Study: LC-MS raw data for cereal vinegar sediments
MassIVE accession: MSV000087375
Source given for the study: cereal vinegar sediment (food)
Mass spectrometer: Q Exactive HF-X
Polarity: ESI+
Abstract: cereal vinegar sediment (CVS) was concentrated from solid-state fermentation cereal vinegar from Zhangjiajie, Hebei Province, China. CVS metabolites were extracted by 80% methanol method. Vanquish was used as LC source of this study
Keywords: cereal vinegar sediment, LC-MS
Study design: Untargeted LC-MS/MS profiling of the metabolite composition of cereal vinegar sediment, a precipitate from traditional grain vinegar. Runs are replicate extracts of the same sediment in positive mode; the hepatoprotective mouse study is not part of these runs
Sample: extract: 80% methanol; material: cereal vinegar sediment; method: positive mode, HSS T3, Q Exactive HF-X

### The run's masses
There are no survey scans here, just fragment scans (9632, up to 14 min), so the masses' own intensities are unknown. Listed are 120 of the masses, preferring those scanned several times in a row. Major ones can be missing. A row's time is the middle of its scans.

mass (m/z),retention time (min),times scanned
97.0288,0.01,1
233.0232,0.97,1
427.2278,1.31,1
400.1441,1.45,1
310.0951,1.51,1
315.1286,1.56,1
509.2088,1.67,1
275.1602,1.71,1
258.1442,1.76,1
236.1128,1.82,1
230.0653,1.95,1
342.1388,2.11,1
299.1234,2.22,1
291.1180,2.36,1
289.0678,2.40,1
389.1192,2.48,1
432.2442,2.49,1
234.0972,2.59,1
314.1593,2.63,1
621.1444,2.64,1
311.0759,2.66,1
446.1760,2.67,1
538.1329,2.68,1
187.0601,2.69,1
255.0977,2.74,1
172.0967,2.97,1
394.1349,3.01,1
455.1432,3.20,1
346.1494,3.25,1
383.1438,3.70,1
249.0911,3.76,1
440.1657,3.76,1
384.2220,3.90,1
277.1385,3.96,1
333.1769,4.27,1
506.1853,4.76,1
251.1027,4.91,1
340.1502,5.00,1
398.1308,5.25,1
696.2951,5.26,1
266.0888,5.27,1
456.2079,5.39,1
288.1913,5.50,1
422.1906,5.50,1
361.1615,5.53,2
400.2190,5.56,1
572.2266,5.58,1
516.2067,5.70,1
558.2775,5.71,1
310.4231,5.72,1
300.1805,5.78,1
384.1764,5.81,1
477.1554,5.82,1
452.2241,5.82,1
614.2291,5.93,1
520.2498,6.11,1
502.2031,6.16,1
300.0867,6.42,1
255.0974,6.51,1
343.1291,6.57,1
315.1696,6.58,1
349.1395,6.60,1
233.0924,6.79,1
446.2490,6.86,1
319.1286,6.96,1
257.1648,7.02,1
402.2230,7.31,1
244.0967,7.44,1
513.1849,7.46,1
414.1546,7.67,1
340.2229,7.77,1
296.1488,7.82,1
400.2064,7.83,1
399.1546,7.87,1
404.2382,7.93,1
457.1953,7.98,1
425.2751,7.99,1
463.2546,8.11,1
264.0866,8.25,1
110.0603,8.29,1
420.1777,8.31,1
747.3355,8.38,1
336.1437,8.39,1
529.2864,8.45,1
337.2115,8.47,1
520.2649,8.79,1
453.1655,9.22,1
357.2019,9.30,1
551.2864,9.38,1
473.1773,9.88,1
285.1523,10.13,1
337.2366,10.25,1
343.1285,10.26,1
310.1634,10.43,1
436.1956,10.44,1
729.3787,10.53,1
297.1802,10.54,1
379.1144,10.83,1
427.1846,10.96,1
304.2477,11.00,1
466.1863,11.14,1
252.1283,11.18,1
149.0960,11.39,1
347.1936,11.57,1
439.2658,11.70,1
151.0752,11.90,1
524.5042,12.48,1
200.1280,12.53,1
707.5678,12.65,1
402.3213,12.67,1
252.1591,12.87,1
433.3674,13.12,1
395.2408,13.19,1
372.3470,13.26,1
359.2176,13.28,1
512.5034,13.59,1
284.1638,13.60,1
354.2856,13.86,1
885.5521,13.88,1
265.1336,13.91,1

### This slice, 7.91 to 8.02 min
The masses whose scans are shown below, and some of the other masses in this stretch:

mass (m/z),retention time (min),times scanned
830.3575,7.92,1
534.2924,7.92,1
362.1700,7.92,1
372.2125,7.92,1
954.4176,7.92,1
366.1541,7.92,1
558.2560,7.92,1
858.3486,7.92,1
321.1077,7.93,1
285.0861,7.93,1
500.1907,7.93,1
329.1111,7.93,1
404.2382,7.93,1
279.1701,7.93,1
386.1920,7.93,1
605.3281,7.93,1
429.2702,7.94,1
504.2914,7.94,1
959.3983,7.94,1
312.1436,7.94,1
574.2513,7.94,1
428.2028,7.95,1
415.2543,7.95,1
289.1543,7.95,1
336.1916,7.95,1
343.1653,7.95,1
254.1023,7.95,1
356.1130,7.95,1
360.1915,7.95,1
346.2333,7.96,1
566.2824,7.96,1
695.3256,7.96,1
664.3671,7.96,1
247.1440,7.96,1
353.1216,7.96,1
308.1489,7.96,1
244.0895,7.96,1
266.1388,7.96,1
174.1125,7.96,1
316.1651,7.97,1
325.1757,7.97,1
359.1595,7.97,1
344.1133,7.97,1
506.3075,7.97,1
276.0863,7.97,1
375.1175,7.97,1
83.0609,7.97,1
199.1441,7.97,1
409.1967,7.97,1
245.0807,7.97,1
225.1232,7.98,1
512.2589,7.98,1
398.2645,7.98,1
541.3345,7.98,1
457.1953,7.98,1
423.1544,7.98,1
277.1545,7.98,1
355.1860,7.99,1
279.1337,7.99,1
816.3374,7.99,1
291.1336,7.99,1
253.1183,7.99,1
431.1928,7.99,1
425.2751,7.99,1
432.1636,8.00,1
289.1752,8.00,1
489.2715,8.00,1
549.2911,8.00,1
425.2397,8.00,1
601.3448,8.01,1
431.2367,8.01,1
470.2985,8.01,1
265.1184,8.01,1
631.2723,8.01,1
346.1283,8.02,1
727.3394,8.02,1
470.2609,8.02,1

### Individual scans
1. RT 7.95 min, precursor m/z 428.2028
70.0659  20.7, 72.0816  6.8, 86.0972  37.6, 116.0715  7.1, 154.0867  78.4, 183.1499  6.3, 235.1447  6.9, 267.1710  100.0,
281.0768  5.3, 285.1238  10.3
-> Candidate ion formulas, none certain: C19H30N3O8+ 0.30. Low-mass fragments fit 154.0867 C8H12NO2+, 116.0715 C5H10NO2+, 86.0972 C5H12N+, 72.0816 C4H10N+, 70.0659 C4H8N+.

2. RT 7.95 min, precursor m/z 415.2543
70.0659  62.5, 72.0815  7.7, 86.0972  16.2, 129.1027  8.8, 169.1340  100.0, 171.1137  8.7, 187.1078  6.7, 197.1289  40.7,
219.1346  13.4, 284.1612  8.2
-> Ion C19H35N4O6+, likely [M+H]+ of C19H34N4O6; structure open. Confidence 0.76.
Peak formulas, by exact mass: m/z 70.0659 C4H8N+; m/z 72.0815 C4H10N+; m/z 86.0972 C5H12N+; m/z 129.1027 C6H13N2O+; m/z 169.1340 C9H17N2O+; m/z 171.1137 C8H15N2O2+; m/z 187.1078 C8H15N2O3+; m/z 197.1289 C10H17N2O2+; m/z 219.1346 C9H19N2O4+; m/z 284.1612 C13H22N3O4+

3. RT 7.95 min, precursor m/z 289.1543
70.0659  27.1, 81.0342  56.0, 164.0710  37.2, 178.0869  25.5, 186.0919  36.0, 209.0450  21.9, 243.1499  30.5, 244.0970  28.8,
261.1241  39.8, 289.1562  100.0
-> Ion formula C16H21N2O3+; adduct and structure open. Confidence 1.00.
Peak formulas, by exact mass: m/z 70.0659 C4H8N+; m/z 81.0342 C5H5O+; m/z 164.0710 C9H10NO2+; m/z 178.0869 C10H12NO2+; m/z 186.0919 C12H12NO+; m/z 243.1499 C15H19N2O+ (loss of CH2O2); m/z 244.0970 C14H14NO3+ (loss of C2H7N); m/z 261.1241 C14H17N2O3+ (loss of C2H4); m/z 289.1562 C16H21N2O3+ precursor

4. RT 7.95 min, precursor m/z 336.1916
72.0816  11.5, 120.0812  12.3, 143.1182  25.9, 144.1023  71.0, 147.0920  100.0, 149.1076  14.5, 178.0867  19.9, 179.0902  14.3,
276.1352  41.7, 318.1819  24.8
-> Ion C17H26N3O4+, likely [M+H]+ of C17H25N3O4; structure open. Confidence 0.84.
Peak formulas, by exact mass: m/z 72.0816 C4H10N+; m/z 120.0812 C8H10N+; m/z 143.1182 C7H15N2O+; m/z 144.1023 C7H14NO2+; m/z 147.0920 C9H11N2+; m/z 149.1076 C9H13N2+; m/z 178.0867 C10H12NO2+; m/z 276.1352 C14H18N3O3+ (loss of C3H8O); m/z 318.1819 C17H24N3O3+ (loss of H2O)

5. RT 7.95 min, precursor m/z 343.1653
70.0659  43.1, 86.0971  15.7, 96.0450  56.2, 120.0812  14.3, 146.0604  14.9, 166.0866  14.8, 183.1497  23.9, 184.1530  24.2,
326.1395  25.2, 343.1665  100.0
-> Ion formula C19H23N2O4+; adduct and structure open. Confidence 0.95. Class: Carboxylic acids and derivatives. This scan alone may not settle the call.
Peak formulas, by exact mass: m/z 70.0659 C4H8N+; m/z 86.0971 C5H12N+; m/z 96.0450 C5H6NO+; m/z 120.0812 C8H10N+; m/z 146.0604 C9H8NO+; m/z 166.0866 C9H12NO2+; m/z 326.1395 C19H20NO4+ (loss of NH3); m/z 343.1665 C19H23N2O4+ precursor

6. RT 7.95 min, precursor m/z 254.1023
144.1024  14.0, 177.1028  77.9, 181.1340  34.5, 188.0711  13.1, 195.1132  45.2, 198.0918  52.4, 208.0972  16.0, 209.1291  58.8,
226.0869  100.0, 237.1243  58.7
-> Ion formula C12H16NO5+; adduct and structure open. This scan alone may not settle the call.

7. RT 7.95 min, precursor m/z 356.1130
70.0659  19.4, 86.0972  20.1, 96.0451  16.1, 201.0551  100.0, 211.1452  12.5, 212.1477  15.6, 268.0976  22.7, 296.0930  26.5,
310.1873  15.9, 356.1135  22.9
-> Candidate ion formulas, none certain: C19H18NO6+ 0.91. The first would be C19H17NO6 as [M+H]+. Under C19H18NO6+: fragment formulas: 296.0930 C17H14NO4+, 268.0976 C16H14NO3+, 201.0551 C12H9O3+, 96.0451 C5H6NO+, 70.0659 C4H8N+. Precursor loses C2H4O2 to 296.0930.

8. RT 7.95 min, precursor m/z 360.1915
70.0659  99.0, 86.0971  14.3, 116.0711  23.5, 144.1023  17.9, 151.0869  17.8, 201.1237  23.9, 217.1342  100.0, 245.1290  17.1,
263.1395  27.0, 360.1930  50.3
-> Likely Pro-Phe-Pro, O=C(NC(Cc1ccccc1)C(=O)N1CCCC1C(=O)O)C1CCCN1 or a close isomer (C19H25N3O4, [M+H]+). Confidence 0.73. Class: Polypeptides.
Peak formulas, by exact mass: m/z 70.0659 C4H8N+; m/z 86.0971 C5H12N+; m/z 116.0711 C5H10NO2+; m/z 144.1023 C7H14NO2+; m/z 151.0869 C8H11N2O+; m/z 201.1237 C9H17N2O3+; m/z 217.1342 C13H17N2O+; m/z 245.1290 C14H17N2O2+; m/z 263.1395 C14H19N2O3+ (loss of C5H7NO); m/z 360.1930 C19H26N3O4+ precursor

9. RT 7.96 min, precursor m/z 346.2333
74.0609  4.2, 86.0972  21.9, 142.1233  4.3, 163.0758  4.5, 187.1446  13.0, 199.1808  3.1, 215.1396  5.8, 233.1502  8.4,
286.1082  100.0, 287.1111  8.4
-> Best ion formula, uncertain: C16H32N3O5+. Some main peaks are unassigned, so the spectrum may be mixed.

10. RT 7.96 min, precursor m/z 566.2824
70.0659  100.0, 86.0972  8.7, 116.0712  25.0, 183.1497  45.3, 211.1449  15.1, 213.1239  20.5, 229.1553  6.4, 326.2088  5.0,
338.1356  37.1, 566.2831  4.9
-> Low-mass fragments fit 116.0712 C5H10NO2+, 86.0972 C5H12N+, 70.0659 C4H8N+.

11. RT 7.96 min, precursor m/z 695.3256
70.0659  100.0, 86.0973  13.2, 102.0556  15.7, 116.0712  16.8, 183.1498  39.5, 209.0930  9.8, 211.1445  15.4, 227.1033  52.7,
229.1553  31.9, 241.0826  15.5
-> Low-mass fragments fit 116.0712 C5H10NO2+, 102.0556 C4H8NO2+, 86.0973 C5H12N+, 70.0659 C4H8N+.

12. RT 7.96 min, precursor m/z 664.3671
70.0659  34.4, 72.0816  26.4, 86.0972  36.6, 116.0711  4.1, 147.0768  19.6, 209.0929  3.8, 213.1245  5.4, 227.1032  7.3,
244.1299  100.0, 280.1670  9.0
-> Ion formula C31H50N7O9+; adduct and structure open. Confidence 0.92.
Peak formulas, by exact mass: m/z 70.0659 C4H8N+; m/z 72.0816 C4H10N+; m/z 86.0972 C5H12N+; m/z 116.0711 C5H10NO2+; m/z 147.0768 C5H11N2O3+; m/z 213.1245 C10H17N2O3+; m/z 227.1032 C10H15N2O4+; m/z 244.1299 C10H18N3O4+; m/z 280.1670 C14H22N3O3+

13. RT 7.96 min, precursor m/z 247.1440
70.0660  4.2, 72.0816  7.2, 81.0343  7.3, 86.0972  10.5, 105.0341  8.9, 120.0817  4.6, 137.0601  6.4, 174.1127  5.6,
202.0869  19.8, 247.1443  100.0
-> Best ion formula, uncertain: C14H19N2O2+. Confidence 0.84.
Peak formulas, by exact mass: m/z 70.0660 C4H8N+; m/z 72.0816 C4H10N+; m/z 81.0343 C5H5O+; m/z 86.0972 C5H12N+; m/z 105.0341 C7H5O+; m/z 120.0817 C8H10N+; m/z 137.0601 C8H9O2+; m/z 202.0869 C12H12NO2+ (loss of C2H7N); m/z 247.1443 C14H19N2O2+ precursor

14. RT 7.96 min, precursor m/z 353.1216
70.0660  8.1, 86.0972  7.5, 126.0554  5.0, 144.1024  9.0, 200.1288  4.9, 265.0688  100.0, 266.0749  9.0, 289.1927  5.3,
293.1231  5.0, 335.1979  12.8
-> Low-mass fragments fit 144.1024 C7H14NO2+, 86.0972 C5H12N+, 70.0660 C4H8N+.

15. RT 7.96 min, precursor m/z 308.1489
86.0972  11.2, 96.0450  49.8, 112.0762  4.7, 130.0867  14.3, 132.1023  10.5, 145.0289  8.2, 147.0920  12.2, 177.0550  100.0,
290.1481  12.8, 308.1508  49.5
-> Ion C16H22NO5+, likely [M+H]+ of C16H21NO5; structure open. Confidence 0.89.
Peak formulas, by exact mass: m/z 86.0972 C5H12N+; m/z 96.0450 C5H6NO+; m/z 112.0762 C6H10NO+; m/z 130.0867 C6H12NO2+; m/z 132.1023 C6H14NO2+; m/z 145.0289 C9H5O2+; m/z 177.0550 C10H9O3+; m/z 308.1508 C16H22NO5+ precursor

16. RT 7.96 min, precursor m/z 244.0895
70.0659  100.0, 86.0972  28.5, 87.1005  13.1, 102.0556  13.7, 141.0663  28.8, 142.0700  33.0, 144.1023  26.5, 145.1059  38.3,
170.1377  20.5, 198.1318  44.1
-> Low-mass fragments fit 102.0556 C4H8NO2+.

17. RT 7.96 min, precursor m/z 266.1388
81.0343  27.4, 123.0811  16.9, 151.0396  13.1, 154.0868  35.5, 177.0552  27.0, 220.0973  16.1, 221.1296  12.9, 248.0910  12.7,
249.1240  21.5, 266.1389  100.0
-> Ion formula C14H20NO4+; adduct and structure open. Confidence 0.99.
Peak formulas, by exact mass: m/z 81.0343 C5H5O+; m/z 123.0811 C8H11O+; m/z 151.0396 C8H7O3+; m/z 154.0868 C8H12NO2+; m/z 177.0552 C10H9O3+ (loss of C4H11NO); m/z 220.0973 C12H14NO3+ (loss of C2H6O); m/z 266.1389 C14H20NO4+ precursor

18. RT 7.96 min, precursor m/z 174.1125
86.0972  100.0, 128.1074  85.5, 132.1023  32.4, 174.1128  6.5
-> Ion formula C8H16NO3+; adduct and structure open. Confidence 1.00. Class: Carboxylic acids and derivatives.
Peak formulas, by exact mass: m/z 86.0972 C5H12N+ (loss of C3H4O3); m/z 128.1074 C7H14NO+ (loss of CH2O2); m/z 132.1023 C6H14NO2+ (loss of C2H2O); m/z 174.1128 C8H16NO3+ precursor

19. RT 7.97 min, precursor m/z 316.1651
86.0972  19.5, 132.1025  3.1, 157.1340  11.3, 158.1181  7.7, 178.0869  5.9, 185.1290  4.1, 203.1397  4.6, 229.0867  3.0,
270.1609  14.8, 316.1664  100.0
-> Ion C17H22N3O3+, likely [M+H]+ of C17H21N3O3; structure open. Confidence 0.96. Class: Carboxylic acids and derivatives.
Peak formulas, by exact mass: m/z 86.0972 C5H12N+; m/z 132.1025 C6H14NO2+; m/z 157.1340 C8H17N2O+; m/z 158.1181 C8H16NO2+; m/z 178.0869 C10H12NO2+; m/z 185.1290 C9H17N2O2+; m/z 229.0867 C14H13O3+ (loss of C3H9N3); m/z 270.1609 C16H20N3O+ (loss of CH2O2); m/z 316.1664 C17H22N3O3+ precursor

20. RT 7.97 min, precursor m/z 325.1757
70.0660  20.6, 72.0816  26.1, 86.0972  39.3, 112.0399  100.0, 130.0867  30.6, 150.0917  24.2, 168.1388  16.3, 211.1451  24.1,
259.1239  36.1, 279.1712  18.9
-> Precursor loses CH2O2 to 279.1712. Low-mass fragments fit 168.1388 C10H18NO+, 150.0917 C9H12NO+, 130.0867 C6H12NO2+, 112.0399 C5H6NO2+, 86.0972 C5H12N+, 72.0816 C4H10N+.

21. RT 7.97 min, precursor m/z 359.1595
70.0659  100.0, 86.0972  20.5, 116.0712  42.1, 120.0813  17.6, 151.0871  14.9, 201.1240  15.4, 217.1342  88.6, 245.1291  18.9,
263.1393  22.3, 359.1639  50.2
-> Candidate ion formulas, none certain: C19H23N2O5+ 0.51. The first would be C19H22N2O5 as [M+H]+. Under C19H23N2O5+: fragments: 263.1393 C14H19N2O3+, 245.1291 C14H17N2O2+, 217.1342 C13H17N2O+, 201.1240 C9H17N2O3+, 151.0871 C8H11N2O+, 120.0813 C8H10N+, 116.0712 C5H10NO2+, 86.0972 C5H12N+, 70.0659 C4H8N+.

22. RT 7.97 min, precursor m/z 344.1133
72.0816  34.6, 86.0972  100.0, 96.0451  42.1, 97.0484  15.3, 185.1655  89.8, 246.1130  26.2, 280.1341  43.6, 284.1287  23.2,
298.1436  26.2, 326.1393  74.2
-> Low-mass fragments fit 96.0451 C5H6NO+, 86.0972 C5H12N+, 72.0816 C4H10N+.

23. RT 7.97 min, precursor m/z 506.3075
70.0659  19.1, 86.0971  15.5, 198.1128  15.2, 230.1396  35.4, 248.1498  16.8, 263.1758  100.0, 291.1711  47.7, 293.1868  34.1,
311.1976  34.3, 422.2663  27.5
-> Low-mass fragments fit 86.0971 C5H12N+, 70.0659 C4H8N+.

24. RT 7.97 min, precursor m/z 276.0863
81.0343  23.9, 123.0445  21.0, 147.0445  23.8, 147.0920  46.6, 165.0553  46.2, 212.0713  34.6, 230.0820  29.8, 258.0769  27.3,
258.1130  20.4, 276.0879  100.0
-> Ion C14H14NO5+, likely [M+H]+ of C14H13NO5; structure open. Confidence 0.85.
Peak formulas, by exact mass: m/z 81.0343 C5H5O+; m/z 123.0445 C7H7O2+; m/z 147.0445 C9H7O2+; m/z 165.0553 C9H9O3+; m/z 212.0713 C13H10NO2+ (loss of CH2O2 + H2O); m/z 230.0820 C13H12NO3+ (loss of CH2O2); m/z 258.0769 C14H12NO4+ (loss of H2O); m/z 276.0879 C14H14NO5+ precursor

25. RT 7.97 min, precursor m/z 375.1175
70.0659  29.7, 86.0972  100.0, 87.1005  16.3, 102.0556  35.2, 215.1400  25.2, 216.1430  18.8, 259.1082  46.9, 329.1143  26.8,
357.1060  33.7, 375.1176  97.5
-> Candidate ion formulas, none certain: C18H19N2O7+ 0.52; C19H20FN2O3S+ 0.43. The first would be C18H18N2O7 as [M+H]+. Under C18H19N2O7+: assigned product ions: 329.1143 C17H17N2O5+, 259.1082 C14H15N2O3+, 102.0556 C4H8NO2+, 86.0972 C5H12N+, 70.0659 C4H8N+. Precursor loses CH2O2 to 329.1143.

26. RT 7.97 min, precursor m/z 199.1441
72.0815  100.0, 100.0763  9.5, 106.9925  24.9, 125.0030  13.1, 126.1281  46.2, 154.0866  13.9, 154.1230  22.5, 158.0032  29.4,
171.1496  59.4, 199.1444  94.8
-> Ion formula C10H19N2O2+; adduct and structure open. Confidence 1.00. Class: Carboxylic acids and derivatives.
Peak formulas, by exact mass: m/z 72.0815 C4H10N+; m/z 100.0763 C5H10NO+ (loss of C5H9NO); m/z 126.1281 C8H16N+ (loss of C2H3NO2); m/z 154.0866 C8H12NO2+ (loss of C2H7N); m/z 154.1230 C9H16NO+ (loss of CH3NO); m/z 171.1496 C9H19N2O+ (loss of CO); m/z 199.1444 C10H19N2O2+ precursor

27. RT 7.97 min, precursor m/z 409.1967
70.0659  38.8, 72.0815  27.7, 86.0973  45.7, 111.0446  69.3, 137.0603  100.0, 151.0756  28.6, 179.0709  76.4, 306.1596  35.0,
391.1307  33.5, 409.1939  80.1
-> Best ion formula, uncertain: C20H29N2O7+. Confidence 0.65.
Peak formulas, by exact mass: m/z 70.0659 C4H8N+; m/z 72.0815 C4H10N+; m/z 86.0973 C5H12N+; m/z 111.0446 C6H7O2+; m/z 137.0603 C8H9O2+; m/z 151.0756 C9H11O2+; m/z 179.0709 C10H11O3+; m/z 306.1596 C16H22N2O4+•; m/z 409.1939 C20H29N2O7+ precursor

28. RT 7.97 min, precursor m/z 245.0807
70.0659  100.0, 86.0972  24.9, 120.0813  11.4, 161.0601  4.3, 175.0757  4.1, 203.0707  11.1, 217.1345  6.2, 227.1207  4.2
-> Precursor loses C2H2O to 203.0707. Low-mass fragments fit 86.0972 C5H12N+, 70.0659 C4H8N+.

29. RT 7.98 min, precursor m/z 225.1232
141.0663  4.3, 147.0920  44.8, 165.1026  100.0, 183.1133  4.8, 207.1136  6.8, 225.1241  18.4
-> Ion formula C11H17N2O3+; adduct and structure open. Confidence 1.00.
Peak formulas, by exact mass: m/z 141.0663 C6H9N2O2+ (loss of C5H8O); m/z 147.0920 C9H11N2+ (loss of C2H6O3); m/z 165.1026 C9H13N2O+ (loss of C2H4O2); m/z 183.1133 C9H15N2O2+ (loss of C2H2O); m/z 207.1136 C11H15N2O2+ (loss of H2O); m/z 225.1241 C11H17N2O3+ precursor

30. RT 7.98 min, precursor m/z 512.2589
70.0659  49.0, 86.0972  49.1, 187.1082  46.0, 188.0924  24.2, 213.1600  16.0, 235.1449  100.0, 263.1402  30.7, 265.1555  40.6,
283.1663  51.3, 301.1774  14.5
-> Low-mass fragments fit 86.0972 C5H12N+, 70.0659 C4H8N+.

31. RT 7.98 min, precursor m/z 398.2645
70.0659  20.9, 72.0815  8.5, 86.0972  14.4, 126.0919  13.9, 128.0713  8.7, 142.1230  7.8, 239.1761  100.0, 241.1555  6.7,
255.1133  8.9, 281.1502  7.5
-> Ion C20H36N3O5+, likely [M+H]+ of C20H35N3O5; structure open. Confidence 0.97.
Peak formulas, by exact mass: m/z 70.0659 C4H8N+; m/z 72.0815 C4H10N+; m/z 86.0972 C5H12N+; m/z 126.0919 C7H12NO+; m/z 128.0713 C6H10NO2+; m/z 142.1230 C8H16NO+; m/z 239.1761 C13H23N2O2+; m/z 241.1555 C12H21N2O3+; m/z 281.1502 C14H21N2O4+

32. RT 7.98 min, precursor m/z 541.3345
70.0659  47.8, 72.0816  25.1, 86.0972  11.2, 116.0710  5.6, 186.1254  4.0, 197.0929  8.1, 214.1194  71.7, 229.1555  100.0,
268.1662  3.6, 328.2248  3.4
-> Ion C25H45N6O7+, likely [M+H]+ of C25H44N6O7; structure open. Confidence 0.98.
Peak formulas, by exact mass: m/z 70.0659 C4H8N+; m/z 72.0816 C4H10N+; m/z 86.0972 C5H12N+; m/z 116.0710 C5H10NO2+; m/z 186.1254 C8H16N3O2+; m/z 197.0929 C9H13N2O3+; m/z 214.1194 C9H16N3O3+; m/z 229.1555 C11H21N2O3+

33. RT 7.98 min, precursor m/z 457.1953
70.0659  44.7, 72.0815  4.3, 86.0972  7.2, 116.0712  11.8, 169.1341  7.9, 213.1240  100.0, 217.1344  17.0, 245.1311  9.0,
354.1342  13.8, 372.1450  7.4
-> Low-mass fragments fit 169.1341 C9H17N2O+, 116.0712 C5H10NO2+, 86.0972 C5H12N+, 70.0659 C4H8N+.

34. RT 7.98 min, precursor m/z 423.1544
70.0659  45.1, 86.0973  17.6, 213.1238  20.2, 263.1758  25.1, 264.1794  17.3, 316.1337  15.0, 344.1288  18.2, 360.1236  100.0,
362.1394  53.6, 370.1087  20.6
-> Best ion formula, uncertain: C23H23N2O6+. Confidence 0.82.
Peak formulas, by exact mass: m/z 70.0659 C4H8N+; m/z 86.0973 C5H12N+; m/z 316.1337 C21H18NO2+; m/z 344.1288 C22H18NO3+ (loss of CH5NO3); m/z 360.1236 C22H18NO4+ (loss of CH5NO2); m/z 362.1394 C22H20NO4+ (loss of CH3NO2); m/z 370.1087 C23H16NO4+ (loss of 2 H2O + NH3)

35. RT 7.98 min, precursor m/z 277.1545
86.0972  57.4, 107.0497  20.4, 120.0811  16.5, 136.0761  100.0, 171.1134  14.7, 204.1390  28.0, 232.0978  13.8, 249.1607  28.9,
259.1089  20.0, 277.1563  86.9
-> Ion formula C15H21N2O3+; adduct and structure open. Confidence 1.00. Class: Carboxylic acids and derivatives.
Structure candidates, most likely first: 0.21 Cyclo(Tyr-Leu), CC(C)CC1NC(=O)C(Cc2ccc(O)cc2)NC1=O as [M+H]+; 0.21 CCC(C)C1NC(=O)C(Cc2ccc(O)cc2)NC1=O as [M+H]+; 0.03 H-Leu-Tyr-OH, CC(C)CC(N)C(=O)NC(Cc1ccc(O)cc1)C(=O)O as [M+H-H2O]+; 0.55 not listed
Peak formulas, by exact mass: m/z 86.0972 C5H12N+; m/z 107.0497 C7H7O+; m/z 120.0811 C8H10N+; m/z 136.0761 C8H10NO+; m/z 171.1134 C8H15N2O2+; m/z 204.1390 C13H18NO+ (loss of C2H3NO2); m/z 232.0978 C13H14NO3+ (loss of C2H7N); m/z 249.1607 C14H21N2O2+ (loss of CO); m/z 277.1563 C15H21N2O3+ precursor

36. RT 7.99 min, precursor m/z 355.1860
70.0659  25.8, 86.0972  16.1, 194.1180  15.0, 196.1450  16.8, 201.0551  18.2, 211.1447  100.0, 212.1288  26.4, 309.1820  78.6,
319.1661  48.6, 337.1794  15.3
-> Ion C17H27N2O6+, likely [M+H]+ of C17H26N2O6; structure open. Confidence 0.88.
Peak formulas, by exact mass: m/z 70.0659 C4H8N+; m/z 86.0972 C5H12N+; m/z 194.1180 C11H16NO2+; m/z 211.1447 C11H19N2O2+; m/z 212.1288 C11H18NO3+; m/z 309.1820 C16H25N2O4+ (loss of CH2O2); m/z 319.1661 C17H23N2O4+ (loss of 2 H2O)

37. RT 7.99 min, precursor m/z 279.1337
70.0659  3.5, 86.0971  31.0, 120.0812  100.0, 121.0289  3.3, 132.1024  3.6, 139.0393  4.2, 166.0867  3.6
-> Ion formula C14H19N2O4+; adduct and structure open. Confidence 0.99. Class: Carboxylic acids and derivatives.
Peak formulas, by exact mass: m/z 86.0971 C5H12N+; m/z 120.0812 C8H10N+; m/z 139.0393 C7H7O3+

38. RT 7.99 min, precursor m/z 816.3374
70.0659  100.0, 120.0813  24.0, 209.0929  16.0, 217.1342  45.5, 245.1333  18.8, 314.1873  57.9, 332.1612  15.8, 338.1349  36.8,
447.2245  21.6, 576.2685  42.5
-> Low-mass fragments fit 120.0813 C8H10N+, 70.0659 C4H8N+.

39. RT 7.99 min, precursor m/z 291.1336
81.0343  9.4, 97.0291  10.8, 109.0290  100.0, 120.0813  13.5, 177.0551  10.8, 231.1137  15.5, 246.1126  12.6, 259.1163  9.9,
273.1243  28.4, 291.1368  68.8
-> Ion formula C15H19N2O4+; adduct and structure open. Confidence 0.99.
Peak formulas, by exact mass: m/z 81.0343 C5H5O+; m/z 97.0291 C5H5O2+; m/z 109.0290 C6H5O2+; m/z 120.0813 C8H10N+; m/z 177.0551 C10H9O3+; m/z 231.1137 C13H15N2O2+ (loss of C2H4O2); m/z 273.1243 C15H17N2O3+ (loss of H2O); m/z 291.1368 C15H19N2O4+ precursor

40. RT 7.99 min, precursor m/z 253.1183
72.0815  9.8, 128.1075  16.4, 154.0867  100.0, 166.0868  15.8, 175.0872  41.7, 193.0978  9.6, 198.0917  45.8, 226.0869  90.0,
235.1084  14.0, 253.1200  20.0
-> Ion C12H17N2O4+, likely [M+H]+ of C12H16N2O4; structure open. Confidence 0.98.
Peak formulas, by exact mass: m/z 72.0815 C4H10N+; m/z 128.1075 C7H14NO+; m/z 154.0867 C8H12NO2+ (loss of C4H5NO2); m/z 166.0868 C9H12NO2+ (loss of C3H5NO2); m/z 175.0872 C10H11N2O+ (loss of C2H6O3); m/z 193.0978 C10H13N2O2+ (loss of C2H4O2); m/z 235.1084 C12H15N2O3+ (loss of H2O); m/z 253.1200 C12H17N2O4+ precursor

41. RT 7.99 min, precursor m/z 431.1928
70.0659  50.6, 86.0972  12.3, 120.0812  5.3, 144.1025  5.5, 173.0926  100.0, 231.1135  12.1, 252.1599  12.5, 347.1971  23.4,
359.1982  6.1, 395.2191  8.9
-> Low-mass fragments fit 173.0926 C7H13N2O3+, 144.1025 C7H14NO2+, 120.0812 C8H10N+, 86.0972 C5H12N+, 70.0659 C4H8N+.

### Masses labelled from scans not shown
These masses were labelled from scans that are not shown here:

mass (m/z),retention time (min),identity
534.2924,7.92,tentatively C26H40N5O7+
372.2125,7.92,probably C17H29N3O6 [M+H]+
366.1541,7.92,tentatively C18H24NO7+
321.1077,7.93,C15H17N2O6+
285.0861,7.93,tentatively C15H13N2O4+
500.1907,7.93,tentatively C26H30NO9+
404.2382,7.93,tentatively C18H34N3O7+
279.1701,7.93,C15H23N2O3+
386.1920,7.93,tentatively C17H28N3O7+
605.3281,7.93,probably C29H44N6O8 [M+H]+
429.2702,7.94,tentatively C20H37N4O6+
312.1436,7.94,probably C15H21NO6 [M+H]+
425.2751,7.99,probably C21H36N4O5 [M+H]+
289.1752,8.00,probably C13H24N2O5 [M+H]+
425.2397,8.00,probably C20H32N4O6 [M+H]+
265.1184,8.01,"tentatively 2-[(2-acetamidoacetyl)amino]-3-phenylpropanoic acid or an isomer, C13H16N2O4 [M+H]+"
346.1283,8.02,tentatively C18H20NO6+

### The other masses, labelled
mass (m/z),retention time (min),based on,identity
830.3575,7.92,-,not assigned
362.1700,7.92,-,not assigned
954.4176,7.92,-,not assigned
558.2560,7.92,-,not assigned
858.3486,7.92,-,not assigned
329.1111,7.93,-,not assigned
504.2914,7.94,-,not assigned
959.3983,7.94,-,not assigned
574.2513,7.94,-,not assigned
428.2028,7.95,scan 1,not assigned
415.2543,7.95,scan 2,probably C19H34N4O6 [M+H]+
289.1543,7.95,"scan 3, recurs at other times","C16H21N2O3+ (perhaps background, or a peak's tail)"
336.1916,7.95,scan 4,probably C17H25N3O4 [M+H]+
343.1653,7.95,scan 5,probably C19H23N2O4+
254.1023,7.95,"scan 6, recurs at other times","probably C12H16NO5+ (perhaps background, or a peak's tail)"
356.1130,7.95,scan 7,not assigned
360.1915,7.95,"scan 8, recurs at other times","likely Pro-Phe-Pro or an isomer, C19H25N3O4 [M+H]+ (perhaps background, or a peak's tail)"
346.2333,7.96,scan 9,tentatively C16H32N3O5+ (the spectrum may be mixed)
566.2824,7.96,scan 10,not assigned
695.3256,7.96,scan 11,not assigned
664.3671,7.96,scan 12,C31H50N7O9+
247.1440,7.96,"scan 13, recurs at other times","tentatively C14H19N2O2+ (perhaps background, or a peak's tail)"
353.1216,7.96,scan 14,not assigned
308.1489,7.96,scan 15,probably C16H21NO5 [M+H]+
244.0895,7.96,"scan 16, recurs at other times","not assigned (perhaps background, or a peak's tail)"
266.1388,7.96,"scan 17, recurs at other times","C14H20NO4+ (perhaps background, or a peak's tail)"
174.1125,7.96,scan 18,C8H16NO3+
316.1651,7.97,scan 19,probably C17H21N3O3 [M+H]+
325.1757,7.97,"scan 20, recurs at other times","not assigned (perhaps background, or a peak's tail)"
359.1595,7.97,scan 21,not assigned
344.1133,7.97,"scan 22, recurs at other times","not assigned (perhaps background, or a peak's tail)"
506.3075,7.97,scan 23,not assigned
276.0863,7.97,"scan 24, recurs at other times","probably C14H13NO5 [M+H]+ (perhaps background, or a peak's tail)"
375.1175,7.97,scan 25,not assigned
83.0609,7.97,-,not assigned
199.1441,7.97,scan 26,C10H19N2O2+
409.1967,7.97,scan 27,tentatively C20H29N2O7+
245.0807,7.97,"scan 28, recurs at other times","not assigned (perhaps background, or a peak's tail)"
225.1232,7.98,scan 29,C11H17N2O3+
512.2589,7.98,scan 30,not assigned
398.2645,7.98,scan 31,probably C20H35N3O5 [M+H]+
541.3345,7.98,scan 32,probably C25H44N6O7 [M+H]+
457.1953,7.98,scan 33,not assigned
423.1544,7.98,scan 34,tentatively C23H23N2O6+
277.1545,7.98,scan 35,C15H21N2O3+
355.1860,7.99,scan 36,probably C17H26N2O6 [M+H]+
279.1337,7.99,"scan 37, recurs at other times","C14H19N2O4+ (perhaps background, or a peak's tail)"
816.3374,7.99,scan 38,not assigned
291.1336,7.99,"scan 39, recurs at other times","C15H19N2O4+ (perhaps background, or a peak's tail)"
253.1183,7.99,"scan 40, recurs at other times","probably C12H16N2O4 [M+H]+ (perhaps background, or a peak's tail)"
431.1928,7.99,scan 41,not assigned
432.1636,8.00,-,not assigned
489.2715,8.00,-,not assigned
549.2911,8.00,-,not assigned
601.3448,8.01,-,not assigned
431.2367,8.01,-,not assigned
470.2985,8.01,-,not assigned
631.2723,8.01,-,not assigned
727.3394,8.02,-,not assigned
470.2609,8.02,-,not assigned